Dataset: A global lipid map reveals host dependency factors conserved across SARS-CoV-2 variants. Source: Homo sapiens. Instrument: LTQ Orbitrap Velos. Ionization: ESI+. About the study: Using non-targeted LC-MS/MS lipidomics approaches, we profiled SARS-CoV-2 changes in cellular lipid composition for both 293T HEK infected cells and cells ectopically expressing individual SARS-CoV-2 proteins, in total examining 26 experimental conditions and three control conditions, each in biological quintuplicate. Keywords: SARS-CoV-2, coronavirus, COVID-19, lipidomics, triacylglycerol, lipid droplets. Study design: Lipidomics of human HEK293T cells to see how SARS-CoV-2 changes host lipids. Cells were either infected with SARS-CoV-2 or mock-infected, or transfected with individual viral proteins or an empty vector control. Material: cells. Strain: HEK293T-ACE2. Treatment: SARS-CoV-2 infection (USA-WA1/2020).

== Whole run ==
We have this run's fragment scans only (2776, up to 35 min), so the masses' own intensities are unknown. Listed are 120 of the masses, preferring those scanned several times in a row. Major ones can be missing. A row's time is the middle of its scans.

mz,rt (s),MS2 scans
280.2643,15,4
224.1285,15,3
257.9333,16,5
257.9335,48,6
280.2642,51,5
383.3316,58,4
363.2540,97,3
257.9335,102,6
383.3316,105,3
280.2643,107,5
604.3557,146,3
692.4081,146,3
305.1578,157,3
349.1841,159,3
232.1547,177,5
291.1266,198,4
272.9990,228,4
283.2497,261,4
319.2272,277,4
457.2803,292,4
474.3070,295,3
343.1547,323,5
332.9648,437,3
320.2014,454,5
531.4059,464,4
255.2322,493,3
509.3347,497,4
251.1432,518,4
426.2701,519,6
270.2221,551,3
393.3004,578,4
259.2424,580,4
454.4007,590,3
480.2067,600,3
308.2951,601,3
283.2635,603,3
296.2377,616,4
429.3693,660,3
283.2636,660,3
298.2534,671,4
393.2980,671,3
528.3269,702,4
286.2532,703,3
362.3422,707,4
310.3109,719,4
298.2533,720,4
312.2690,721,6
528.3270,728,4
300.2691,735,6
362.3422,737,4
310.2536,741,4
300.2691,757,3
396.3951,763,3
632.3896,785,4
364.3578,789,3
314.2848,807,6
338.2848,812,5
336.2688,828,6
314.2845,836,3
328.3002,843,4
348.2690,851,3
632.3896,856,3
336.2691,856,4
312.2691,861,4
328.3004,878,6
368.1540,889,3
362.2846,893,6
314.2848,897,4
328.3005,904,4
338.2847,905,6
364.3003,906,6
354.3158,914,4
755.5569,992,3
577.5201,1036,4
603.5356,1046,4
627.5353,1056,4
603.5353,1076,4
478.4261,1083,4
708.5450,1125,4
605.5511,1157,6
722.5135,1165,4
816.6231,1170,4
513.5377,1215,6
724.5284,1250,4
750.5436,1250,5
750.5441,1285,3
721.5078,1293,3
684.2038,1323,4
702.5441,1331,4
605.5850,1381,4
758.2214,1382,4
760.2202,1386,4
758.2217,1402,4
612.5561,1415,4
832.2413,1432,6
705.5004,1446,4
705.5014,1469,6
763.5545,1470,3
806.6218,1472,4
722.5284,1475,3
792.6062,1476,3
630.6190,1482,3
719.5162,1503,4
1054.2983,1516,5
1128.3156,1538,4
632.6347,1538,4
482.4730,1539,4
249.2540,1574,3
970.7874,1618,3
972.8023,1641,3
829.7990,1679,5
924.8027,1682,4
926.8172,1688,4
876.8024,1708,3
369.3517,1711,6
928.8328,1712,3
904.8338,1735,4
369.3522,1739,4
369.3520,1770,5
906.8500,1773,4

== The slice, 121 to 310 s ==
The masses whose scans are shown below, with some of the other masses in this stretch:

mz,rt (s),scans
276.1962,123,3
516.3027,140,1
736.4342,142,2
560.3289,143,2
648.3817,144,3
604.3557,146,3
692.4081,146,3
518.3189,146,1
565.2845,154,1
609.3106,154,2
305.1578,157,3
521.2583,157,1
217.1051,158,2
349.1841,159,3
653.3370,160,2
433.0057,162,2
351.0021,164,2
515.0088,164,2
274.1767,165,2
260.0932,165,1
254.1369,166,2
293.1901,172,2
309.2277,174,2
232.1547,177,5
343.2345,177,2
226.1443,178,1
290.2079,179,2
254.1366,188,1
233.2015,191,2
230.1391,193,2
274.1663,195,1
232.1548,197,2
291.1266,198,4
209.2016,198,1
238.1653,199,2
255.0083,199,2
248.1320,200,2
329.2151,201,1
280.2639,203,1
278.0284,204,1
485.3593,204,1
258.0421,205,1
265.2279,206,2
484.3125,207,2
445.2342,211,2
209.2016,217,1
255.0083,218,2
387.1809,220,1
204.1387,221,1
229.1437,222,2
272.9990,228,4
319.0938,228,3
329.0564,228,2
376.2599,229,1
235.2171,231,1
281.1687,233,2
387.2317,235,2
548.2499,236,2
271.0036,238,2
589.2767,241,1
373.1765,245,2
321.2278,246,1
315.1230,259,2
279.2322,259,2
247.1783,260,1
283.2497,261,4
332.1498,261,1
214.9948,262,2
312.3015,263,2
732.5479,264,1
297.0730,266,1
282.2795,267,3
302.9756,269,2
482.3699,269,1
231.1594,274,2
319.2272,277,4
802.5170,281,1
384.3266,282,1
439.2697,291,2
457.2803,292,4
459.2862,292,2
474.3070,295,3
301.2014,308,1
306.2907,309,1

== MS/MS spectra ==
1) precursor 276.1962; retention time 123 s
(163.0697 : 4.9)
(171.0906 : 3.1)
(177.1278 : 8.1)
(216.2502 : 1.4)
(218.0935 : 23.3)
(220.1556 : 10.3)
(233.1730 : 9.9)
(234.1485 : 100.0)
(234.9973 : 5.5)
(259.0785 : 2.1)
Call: Ion formula probably C17H26NO2+. This scan alone may not settle the call.
Peaks: 234.1485 = C14H20NO2+ | 177.1278 = C12H17O+

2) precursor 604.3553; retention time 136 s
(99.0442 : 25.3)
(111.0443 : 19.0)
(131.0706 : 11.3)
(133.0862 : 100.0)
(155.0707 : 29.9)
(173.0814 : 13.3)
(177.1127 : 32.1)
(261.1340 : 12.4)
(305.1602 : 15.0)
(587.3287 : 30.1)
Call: Ion C26H54NO14+, likely [M+NH4]+ of C26H50O14; structure open.
Peaks: 587.3287 = C26H51O14+ | 305.1602 = C14H25O7+ | 261.1340 = C12H21O6+ | 177.1127 = C8H17O4+ | 173.0814 = C8H13O4+ | 155.0707 = C8H11O3+ | 133.0862 = C6H13O3+ | 131.0706 = C6H11O3+ | 111.0443 = C6H7O2+ | 99.0442 = C5H7O2+

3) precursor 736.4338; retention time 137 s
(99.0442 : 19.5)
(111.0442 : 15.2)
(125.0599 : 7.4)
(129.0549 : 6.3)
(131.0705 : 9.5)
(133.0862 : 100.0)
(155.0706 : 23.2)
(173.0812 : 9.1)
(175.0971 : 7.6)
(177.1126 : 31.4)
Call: Ion formula probably C32H66NO17+.
Peaks: 177.1126 = C8H17O4+ | 175.0971 = C8H15O4+ | 173.0812 = C8H13O4+ | 155.0706 = C8H11O3+ | 133.0862 = C6H13O3+ | 131.0705 = C6H11O3+ | 129.0549 = C6H9O3+ | 125.0599 = C7H9O2+ | 111.0442 = C6H7O2+ | 99.0442 = C5H7O2+

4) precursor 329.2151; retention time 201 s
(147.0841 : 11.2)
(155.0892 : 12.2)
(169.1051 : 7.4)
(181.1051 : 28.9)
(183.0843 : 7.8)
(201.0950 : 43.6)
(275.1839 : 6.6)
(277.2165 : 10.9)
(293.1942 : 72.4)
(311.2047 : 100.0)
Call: Ion formula probably C18H33O3S+.
Peaks: 311.2047 = C18H31O2S+ | 293.1942 = C18H29OS+ | 277.2165 = C18H29O2+ | 275.1839 = C18H27S+ | 201.0950 = C10H17O2S+ | 183.0843 = C10H15OS+ | 181.1051 = C11H17S+ | 169.1051 = C10H17S+ | 155.0892 = C9H15S+ | 147.0841 = C7H15OS+

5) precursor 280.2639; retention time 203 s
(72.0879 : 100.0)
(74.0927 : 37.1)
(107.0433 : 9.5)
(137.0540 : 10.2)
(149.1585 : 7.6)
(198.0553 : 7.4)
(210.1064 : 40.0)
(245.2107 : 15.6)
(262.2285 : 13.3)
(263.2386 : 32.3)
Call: Ion formula probably C18H34NO+. Some main peaks are unassigned, so the spectrum may be mixed.

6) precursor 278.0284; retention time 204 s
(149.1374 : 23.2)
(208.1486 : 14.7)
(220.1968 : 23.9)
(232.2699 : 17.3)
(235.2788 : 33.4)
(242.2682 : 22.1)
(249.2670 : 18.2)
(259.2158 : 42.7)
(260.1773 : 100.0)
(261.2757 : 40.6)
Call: Composition C11H13NNaO2S2+; not identified further. This ion alone may not settle the call. Some main peaks are unassigned, so the spectrum may be mixed.

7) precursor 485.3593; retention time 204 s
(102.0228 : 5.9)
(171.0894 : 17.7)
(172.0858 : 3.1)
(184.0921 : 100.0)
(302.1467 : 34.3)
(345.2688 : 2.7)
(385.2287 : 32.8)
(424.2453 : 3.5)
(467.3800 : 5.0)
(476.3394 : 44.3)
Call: Composition C26H49N2O6+; not identified further. This scan alone may not settle the call. Some main peaks are unassigned, so the spectrum may be mixed.

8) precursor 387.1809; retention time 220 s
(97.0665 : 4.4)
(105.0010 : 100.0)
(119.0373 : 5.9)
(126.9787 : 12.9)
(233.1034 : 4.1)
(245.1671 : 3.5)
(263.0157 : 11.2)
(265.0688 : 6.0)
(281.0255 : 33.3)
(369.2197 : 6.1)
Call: Ion formula probably C22H27O6+. This ion alone may not settle the call. Some main peaks are unassigned, so the spectrum may be mixed.

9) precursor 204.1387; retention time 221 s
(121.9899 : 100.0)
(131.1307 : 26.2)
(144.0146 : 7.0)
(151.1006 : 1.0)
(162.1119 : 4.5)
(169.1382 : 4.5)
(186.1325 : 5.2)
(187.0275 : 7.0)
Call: Ion formula probably C13H18NO+. This scan alone may not settle the call. Some main peaks are unassigned, so the spectrum may be mixed.

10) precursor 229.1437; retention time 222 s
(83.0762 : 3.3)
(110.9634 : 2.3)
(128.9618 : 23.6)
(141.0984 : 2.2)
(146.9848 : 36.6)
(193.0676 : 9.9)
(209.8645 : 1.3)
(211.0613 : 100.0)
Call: Composition C12H21O4+; not identified further. This scan alone may not settle the call. Some main peaks are unassigned, so the spectrum may be mixed.

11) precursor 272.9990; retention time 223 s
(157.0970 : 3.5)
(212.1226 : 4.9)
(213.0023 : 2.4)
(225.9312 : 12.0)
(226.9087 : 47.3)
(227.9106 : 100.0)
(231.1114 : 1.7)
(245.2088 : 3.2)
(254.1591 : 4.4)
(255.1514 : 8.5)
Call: Reads as inorganic or metal-containing ion. This scan alone may not settle the call.

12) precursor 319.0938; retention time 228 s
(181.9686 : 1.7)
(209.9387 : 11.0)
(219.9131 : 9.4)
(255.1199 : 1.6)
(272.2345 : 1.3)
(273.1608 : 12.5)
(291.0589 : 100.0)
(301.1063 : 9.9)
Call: Ion formula probably C16H19N2OS2+. This scan alone may not settle the call. Some main peaks are unassigned, so the spectrum may be mixed.

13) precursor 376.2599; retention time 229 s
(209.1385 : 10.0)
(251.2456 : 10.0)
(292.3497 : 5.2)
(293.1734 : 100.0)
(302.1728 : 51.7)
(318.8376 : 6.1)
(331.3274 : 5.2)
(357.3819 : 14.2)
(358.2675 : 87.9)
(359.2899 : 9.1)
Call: Ion formula probably C21H34N3O3+. This scan alone may not settle the call.

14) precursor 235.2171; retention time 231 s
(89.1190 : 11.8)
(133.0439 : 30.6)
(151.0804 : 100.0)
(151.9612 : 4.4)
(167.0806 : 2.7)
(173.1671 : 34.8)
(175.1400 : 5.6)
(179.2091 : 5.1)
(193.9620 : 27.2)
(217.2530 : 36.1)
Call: Ion formula probably C15H27N2+. This scan alone may not settle the call. Some main peaks are unassigned, so the spectrum may be mixed.

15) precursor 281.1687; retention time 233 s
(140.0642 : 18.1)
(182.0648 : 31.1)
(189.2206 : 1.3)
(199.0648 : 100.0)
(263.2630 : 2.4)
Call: Ion formula probably C15H25N2OS+. This scan alone may not settle the call. Some main peaks are unassigned, so the spectrum may be mixed.

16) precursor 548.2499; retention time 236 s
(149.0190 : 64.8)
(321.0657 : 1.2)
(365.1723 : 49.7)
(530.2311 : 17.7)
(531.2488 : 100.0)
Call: Composition C28H38NO10+; not identified further. This scan alone may not settle the call.

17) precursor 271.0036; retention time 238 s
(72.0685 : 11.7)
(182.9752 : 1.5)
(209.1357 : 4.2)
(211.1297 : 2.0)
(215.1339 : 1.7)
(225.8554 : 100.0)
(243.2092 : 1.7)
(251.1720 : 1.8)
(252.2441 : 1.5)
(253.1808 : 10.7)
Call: Reads as inorganic or metal-containing ion. This scan alone may not settle the call.

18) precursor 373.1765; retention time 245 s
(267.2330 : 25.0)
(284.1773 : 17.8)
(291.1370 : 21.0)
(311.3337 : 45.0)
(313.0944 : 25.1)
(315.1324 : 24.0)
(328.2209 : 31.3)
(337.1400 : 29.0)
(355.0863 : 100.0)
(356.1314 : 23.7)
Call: Ion formula probably C20H25N2O5+. This scan alone may not settle the call. Some main peaks are unassigned, so the spectrum may be mixed.

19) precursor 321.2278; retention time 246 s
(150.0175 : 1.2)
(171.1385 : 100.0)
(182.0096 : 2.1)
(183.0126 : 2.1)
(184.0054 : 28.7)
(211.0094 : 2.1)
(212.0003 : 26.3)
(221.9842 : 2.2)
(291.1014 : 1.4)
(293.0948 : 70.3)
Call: Ion C16H33O6+, likely [M+H]+ of C16H32O6; structure open.

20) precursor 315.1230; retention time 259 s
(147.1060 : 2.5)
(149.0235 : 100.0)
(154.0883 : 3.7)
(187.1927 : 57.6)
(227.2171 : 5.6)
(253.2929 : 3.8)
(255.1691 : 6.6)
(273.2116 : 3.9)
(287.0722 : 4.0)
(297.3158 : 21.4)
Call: Ion formula probably C18H19O5+.
Peaks: 149.0235 = C8H5O3+

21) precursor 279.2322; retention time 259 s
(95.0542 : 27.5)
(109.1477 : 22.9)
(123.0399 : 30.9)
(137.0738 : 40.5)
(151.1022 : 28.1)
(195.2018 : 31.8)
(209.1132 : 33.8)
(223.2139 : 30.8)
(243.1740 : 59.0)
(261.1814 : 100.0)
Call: Composition C18H31O2+; not identified further. This scan alone may not settle the call. Some main peaks are unassigned, so the spectrum may be mixed.

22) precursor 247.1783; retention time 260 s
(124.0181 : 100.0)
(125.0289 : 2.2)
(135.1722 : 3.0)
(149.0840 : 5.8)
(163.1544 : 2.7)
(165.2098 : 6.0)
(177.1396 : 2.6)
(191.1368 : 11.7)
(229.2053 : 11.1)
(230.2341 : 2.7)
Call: Ion formula probably C13H24N2NaO+. This ion alone may not settle the call.

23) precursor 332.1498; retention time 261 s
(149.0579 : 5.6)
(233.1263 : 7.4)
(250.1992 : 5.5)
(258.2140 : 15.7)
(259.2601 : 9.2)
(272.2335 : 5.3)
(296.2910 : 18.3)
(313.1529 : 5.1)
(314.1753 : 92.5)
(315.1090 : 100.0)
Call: Ion formula probably C18H22NO5+. This scan alone may not settle the call. Some main peaks are unassigned, so the spectrum may be mixed.

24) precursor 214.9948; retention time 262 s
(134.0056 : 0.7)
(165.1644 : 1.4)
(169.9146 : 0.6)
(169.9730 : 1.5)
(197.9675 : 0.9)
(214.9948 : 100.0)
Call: Tentatively NS(=O)(=O)c1nc2ccccc2s1 (C7H6N2O2S2, [M+H]+).
Structure candidates for C7H6N2O2S2 [M+H]+, most likely first: NS(=O)(=O)c1nc2ccccc2s1 0.51 | none of these 0.49
Peaks: 214.9948 = precursor | 197.9675 = C7H4NO2S2+ | 169.9730 = C6H4NOS2+ | 134.0056 = C7H4NS+

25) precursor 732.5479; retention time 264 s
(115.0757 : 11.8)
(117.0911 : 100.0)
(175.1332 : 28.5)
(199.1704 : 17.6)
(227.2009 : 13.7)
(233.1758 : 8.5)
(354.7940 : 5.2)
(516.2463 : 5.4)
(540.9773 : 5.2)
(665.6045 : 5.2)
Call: Tentatively PPG (12), CC(O)COC(C)COC(C)COC(C)COC(C)COC(C)COC(C)COC(C)COC(C)COC(C)COC(C)COC(C)CO (C36H74O13, [M+NH4]+). Class: Organooxygen compounds.
Structure candidates for C36H74O13 [M+NH4]+, most likely first: PPG (12), CC(O)COC(C)COC(C)COC(C)COC(C)COC(C)COC(C)COC(C)COC(C)COC(C)COC(C)COC(C)CO 0.65 | none of these 0.35
Peaks: 233.1758 = C12H25O4+ | 227.2009 = C14H27O2+ | 199.1704 = C12H23O2+ | 175.1332 = C9H19O3+ | 117.0911 = C6H13O2+ | 115.0757 = C6H11O2+

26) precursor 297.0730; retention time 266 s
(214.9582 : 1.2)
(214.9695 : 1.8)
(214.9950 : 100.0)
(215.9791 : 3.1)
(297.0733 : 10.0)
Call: Ion C13H17N2O2S2+, likely [M+H]+ of C13H16N2O2S2; structure open. Class: Benzothiazoles.
Structure candidates for C13H16N2O2S2 [M+H]+, most likely first: N-cyclohexyl-1,3-benzothiazole-2-sulfonamide, O=S(=O)(NC1CCCCC1)c1nc2ccccc2s1 0.42 | O=S(NC1CCCCC1)c1nc2c(O)cccc2s1 (in silico) 0.03 | none of these 0.55
Peaks: 297.0733 = precursor | 214.9950 = C7H7N2O2S2+

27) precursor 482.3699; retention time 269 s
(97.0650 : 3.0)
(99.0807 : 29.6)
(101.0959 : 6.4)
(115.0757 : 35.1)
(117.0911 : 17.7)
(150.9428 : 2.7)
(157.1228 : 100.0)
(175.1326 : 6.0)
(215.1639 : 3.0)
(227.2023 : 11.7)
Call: Ion C24H52NO8+, likely [M+NH4]+ of C24H48O8; structure open. Class: Organooxygen compounds.
Structure candidates for C24H48O8 [M+NH4]+, most likely first: C=CCOCC(C)OCC(C)OCC(C)OCC(C)OCC(C)OCC(C)OCC(C)O (in silico) 0.18 | C=CCOC(C)COC(C)COC(C)COC(C)COC(C)COC(C)COC(C)CO (in silico) 0.03 | none of these 0.79
Peaks: 175.1326 = C9H19O3+ | 157.1228 = C9H17O2+ | 117.0911 = C6H13O2+ | 115.0757 = C6H11O2+ | 101.0959 = C6H13O+ | 99.0807 = C6H11O+

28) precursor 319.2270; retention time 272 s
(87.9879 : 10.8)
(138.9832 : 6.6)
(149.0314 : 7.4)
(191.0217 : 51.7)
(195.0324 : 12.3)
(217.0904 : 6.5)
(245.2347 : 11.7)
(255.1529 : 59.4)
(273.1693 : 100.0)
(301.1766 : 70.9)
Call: Ion formula probably C20H31O3+. This scan alone may not settle the call. Some main peaks are unassigned, so the spectrum may be mixed.

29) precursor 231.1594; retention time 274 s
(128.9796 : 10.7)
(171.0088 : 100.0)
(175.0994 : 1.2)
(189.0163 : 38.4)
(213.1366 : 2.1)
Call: Ion formula probably C12H23O4+. Some main peaks are unassigned, so the spectrum may be mixed.

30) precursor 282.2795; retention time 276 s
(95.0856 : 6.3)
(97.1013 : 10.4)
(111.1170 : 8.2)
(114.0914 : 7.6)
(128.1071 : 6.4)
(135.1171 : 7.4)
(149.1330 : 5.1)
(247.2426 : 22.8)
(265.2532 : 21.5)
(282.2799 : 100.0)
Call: A weak lead: FA 18:1 amide, C18H35NO, [M+H]+.
Peaks: 282.2799 = precursor | 265.2532 = C18H33O+ | 247.2426 = C18H31+ | 149.1330 = C11H17+ | 135.1171 = C10H15+ | 128.1071 = C7H14NO+ | 114.0914 = C6H12NO+ | 111.1170 = C8H15+ | 97.1013 = C7H13+ | 95.0856 = C7H11+

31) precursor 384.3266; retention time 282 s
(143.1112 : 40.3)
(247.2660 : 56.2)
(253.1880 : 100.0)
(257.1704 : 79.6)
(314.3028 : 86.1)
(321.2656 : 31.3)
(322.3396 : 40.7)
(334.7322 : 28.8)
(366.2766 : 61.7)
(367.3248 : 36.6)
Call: No formula scored well. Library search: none.

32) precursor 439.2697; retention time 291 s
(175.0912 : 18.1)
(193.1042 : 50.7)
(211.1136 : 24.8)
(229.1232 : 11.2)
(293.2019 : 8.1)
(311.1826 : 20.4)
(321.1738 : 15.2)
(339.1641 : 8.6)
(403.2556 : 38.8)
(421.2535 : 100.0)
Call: Ion formula probably C24H39O7+.

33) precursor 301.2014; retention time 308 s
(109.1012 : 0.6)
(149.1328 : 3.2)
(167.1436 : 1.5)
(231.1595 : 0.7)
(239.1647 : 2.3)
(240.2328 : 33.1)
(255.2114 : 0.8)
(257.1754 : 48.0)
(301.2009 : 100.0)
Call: Tentatively 1,4,7-trioxacyclononadecane-8,19-dione, O=C1CCCCCCCCCCC(=O)OCCOCCO1 (C16H28O5, [M+H]+).
Structure candidates for C16H28O5 [M+H]+, most likely first: 1,4,7-trioxacyclononadecane-8,19-dione, O=C1CCCCCCCCCCC(=O)OCCOCCO1 0.68 | none of these 0.32
Peaks: 301.2009 = precursor | 257.1754 = C14H25O4+ | 239.1647 = C14H23O3+ | 149.1328 = C11H17+

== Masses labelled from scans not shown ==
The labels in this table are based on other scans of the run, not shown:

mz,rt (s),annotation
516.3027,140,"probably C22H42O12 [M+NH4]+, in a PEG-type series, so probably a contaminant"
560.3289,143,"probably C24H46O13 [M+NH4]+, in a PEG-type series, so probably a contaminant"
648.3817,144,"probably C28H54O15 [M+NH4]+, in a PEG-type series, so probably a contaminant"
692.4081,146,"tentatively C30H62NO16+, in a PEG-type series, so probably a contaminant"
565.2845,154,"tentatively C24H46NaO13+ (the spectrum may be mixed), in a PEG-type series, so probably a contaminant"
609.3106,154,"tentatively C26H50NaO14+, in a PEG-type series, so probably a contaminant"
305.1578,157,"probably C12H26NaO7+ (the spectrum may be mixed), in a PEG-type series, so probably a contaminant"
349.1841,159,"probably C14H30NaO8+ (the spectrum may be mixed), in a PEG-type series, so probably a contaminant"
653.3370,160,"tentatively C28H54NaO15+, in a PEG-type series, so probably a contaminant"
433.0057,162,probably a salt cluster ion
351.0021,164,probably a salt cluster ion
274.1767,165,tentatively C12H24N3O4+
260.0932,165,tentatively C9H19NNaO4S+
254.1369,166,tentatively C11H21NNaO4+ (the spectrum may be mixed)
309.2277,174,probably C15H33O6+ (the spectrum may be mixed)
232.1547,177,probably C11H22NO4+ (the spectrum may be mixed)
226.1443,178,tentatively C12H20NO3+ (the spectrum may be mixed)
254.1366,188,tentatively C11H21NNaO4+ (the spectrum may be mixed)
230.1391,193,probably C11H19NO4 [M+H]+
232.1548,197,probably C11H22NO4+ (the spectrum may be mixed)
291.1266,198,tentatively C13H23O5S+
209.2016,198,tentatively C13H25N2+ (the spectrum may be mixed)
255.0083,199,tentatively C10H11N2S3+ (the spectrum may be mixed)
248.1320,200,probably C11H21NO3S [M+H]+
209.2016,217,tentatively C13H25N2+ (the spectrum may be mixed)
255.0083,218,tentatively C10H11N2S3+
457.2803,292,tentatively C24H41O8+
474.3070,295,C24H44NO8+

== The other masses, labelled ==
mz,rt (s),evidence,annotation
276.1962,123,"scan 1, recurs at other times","tentatively C17H26NO2+ (perhaps background, or a peak's tail)"
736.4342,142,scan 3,"tentatively C32H66NO17+, in a PEG-type series, so probably a contaminant"
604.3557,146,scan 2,"probably C26H50O14 [M+NH4]+, in a PEG-type series, so probably a contaminant"
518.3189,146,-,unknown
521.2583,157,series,"probably a PEG-type polymer or detergent, in a series 44.026 Da apart in neutral mass"
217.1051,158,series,"probably a PEG-type polymer or detergent, in a series 44.026 Da apart in neutral mass"
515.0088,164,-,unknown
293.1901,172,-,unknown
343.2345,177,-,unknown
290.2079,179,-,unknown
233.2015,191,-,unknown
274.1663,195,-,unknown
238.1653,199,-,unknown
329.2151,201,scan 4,tentatively C18H33O3S+
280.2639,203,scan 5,tentatively C18H34NO+ (the spectrum may be mixed)
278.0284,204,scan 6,probably C11H13NNaO2S2+ (the spectrum may be mixed)
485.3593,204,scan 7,probably C26H49N2O6+ (the spectrum may be mixed)
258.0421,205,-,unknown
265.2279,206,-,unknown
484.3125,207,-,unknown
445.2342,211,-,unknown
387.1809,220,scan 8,tentatively C22H27O6+ (the spectrum may be mixed)
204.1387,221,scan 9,tentatively C13H18NO+ (the spectrum may be mixed)
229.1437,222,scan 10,probably C12H21O4+ (the spectrum may be mixed)
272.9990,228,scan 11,probably an inorganic or metal-containing ion
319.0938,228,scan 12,tentatively C16H19N2OS2+ (the spectrum may be mixed)
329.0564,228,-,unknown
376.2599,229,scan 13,tentatively C21H34N3O3+
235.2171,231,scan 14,tentatively C15H27N2+ (the spectrum may be mixed)
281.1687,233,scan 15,tentatively C15H25N2OS+ (the spectrum may be mixed)
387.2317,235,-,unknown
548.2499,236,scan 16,probably C28H38NO10+
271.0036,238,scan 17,probably an inorganic or metal-containing ion
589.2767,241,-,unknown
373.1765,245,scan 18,tentatively C20H25N2O5+ (the spectrum may be mixed)
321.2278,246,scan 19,probably C16H32O6 [M+H]+
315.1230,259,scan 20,tentatively C18H19O5+
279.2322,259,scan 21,probably C18H31O2+ (the spectrum may be mixed)
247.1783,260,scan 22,tentatively C13H24N2NaO+
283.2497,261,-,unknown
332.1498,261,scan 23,tentatively C18H22NO5+ (the spectrum may be mixed)
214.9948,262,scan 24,"tentatively NS(=O)(=O)c1nc2ccccc2s1, C7H6N2O2S2 [M+H]+"
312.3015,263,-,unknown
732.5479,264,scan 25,"tentatively PPG (12), C36H74O13 [M+NH4]+, usually a lab contaminant"
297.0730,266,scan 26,probably C13H16N2O2S2 [M+H]+
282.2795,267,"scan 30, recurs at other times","tentatively FA 18:1 amide, C18H35NO [M+H]+, usually a lab contaminant (perhaps background, or a peak's tail)"
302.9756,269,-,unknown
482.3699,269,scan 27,probably C24H48O8 [M+NH4]+
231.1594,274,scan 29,tentatively C12H23O4+ (the spectrum may be mixed)
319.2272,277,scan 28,tentatively C20H31O3+ (the spectrum may be mixed)
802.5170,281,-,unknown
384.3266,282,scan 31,unknown
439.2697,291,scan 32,tentatively C24H39O7+
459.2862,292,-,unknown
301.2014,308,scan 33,"tentatively 1,4,7-trioxacyclononadecane-8,19-dione, C16H28O5 [M+H]+"
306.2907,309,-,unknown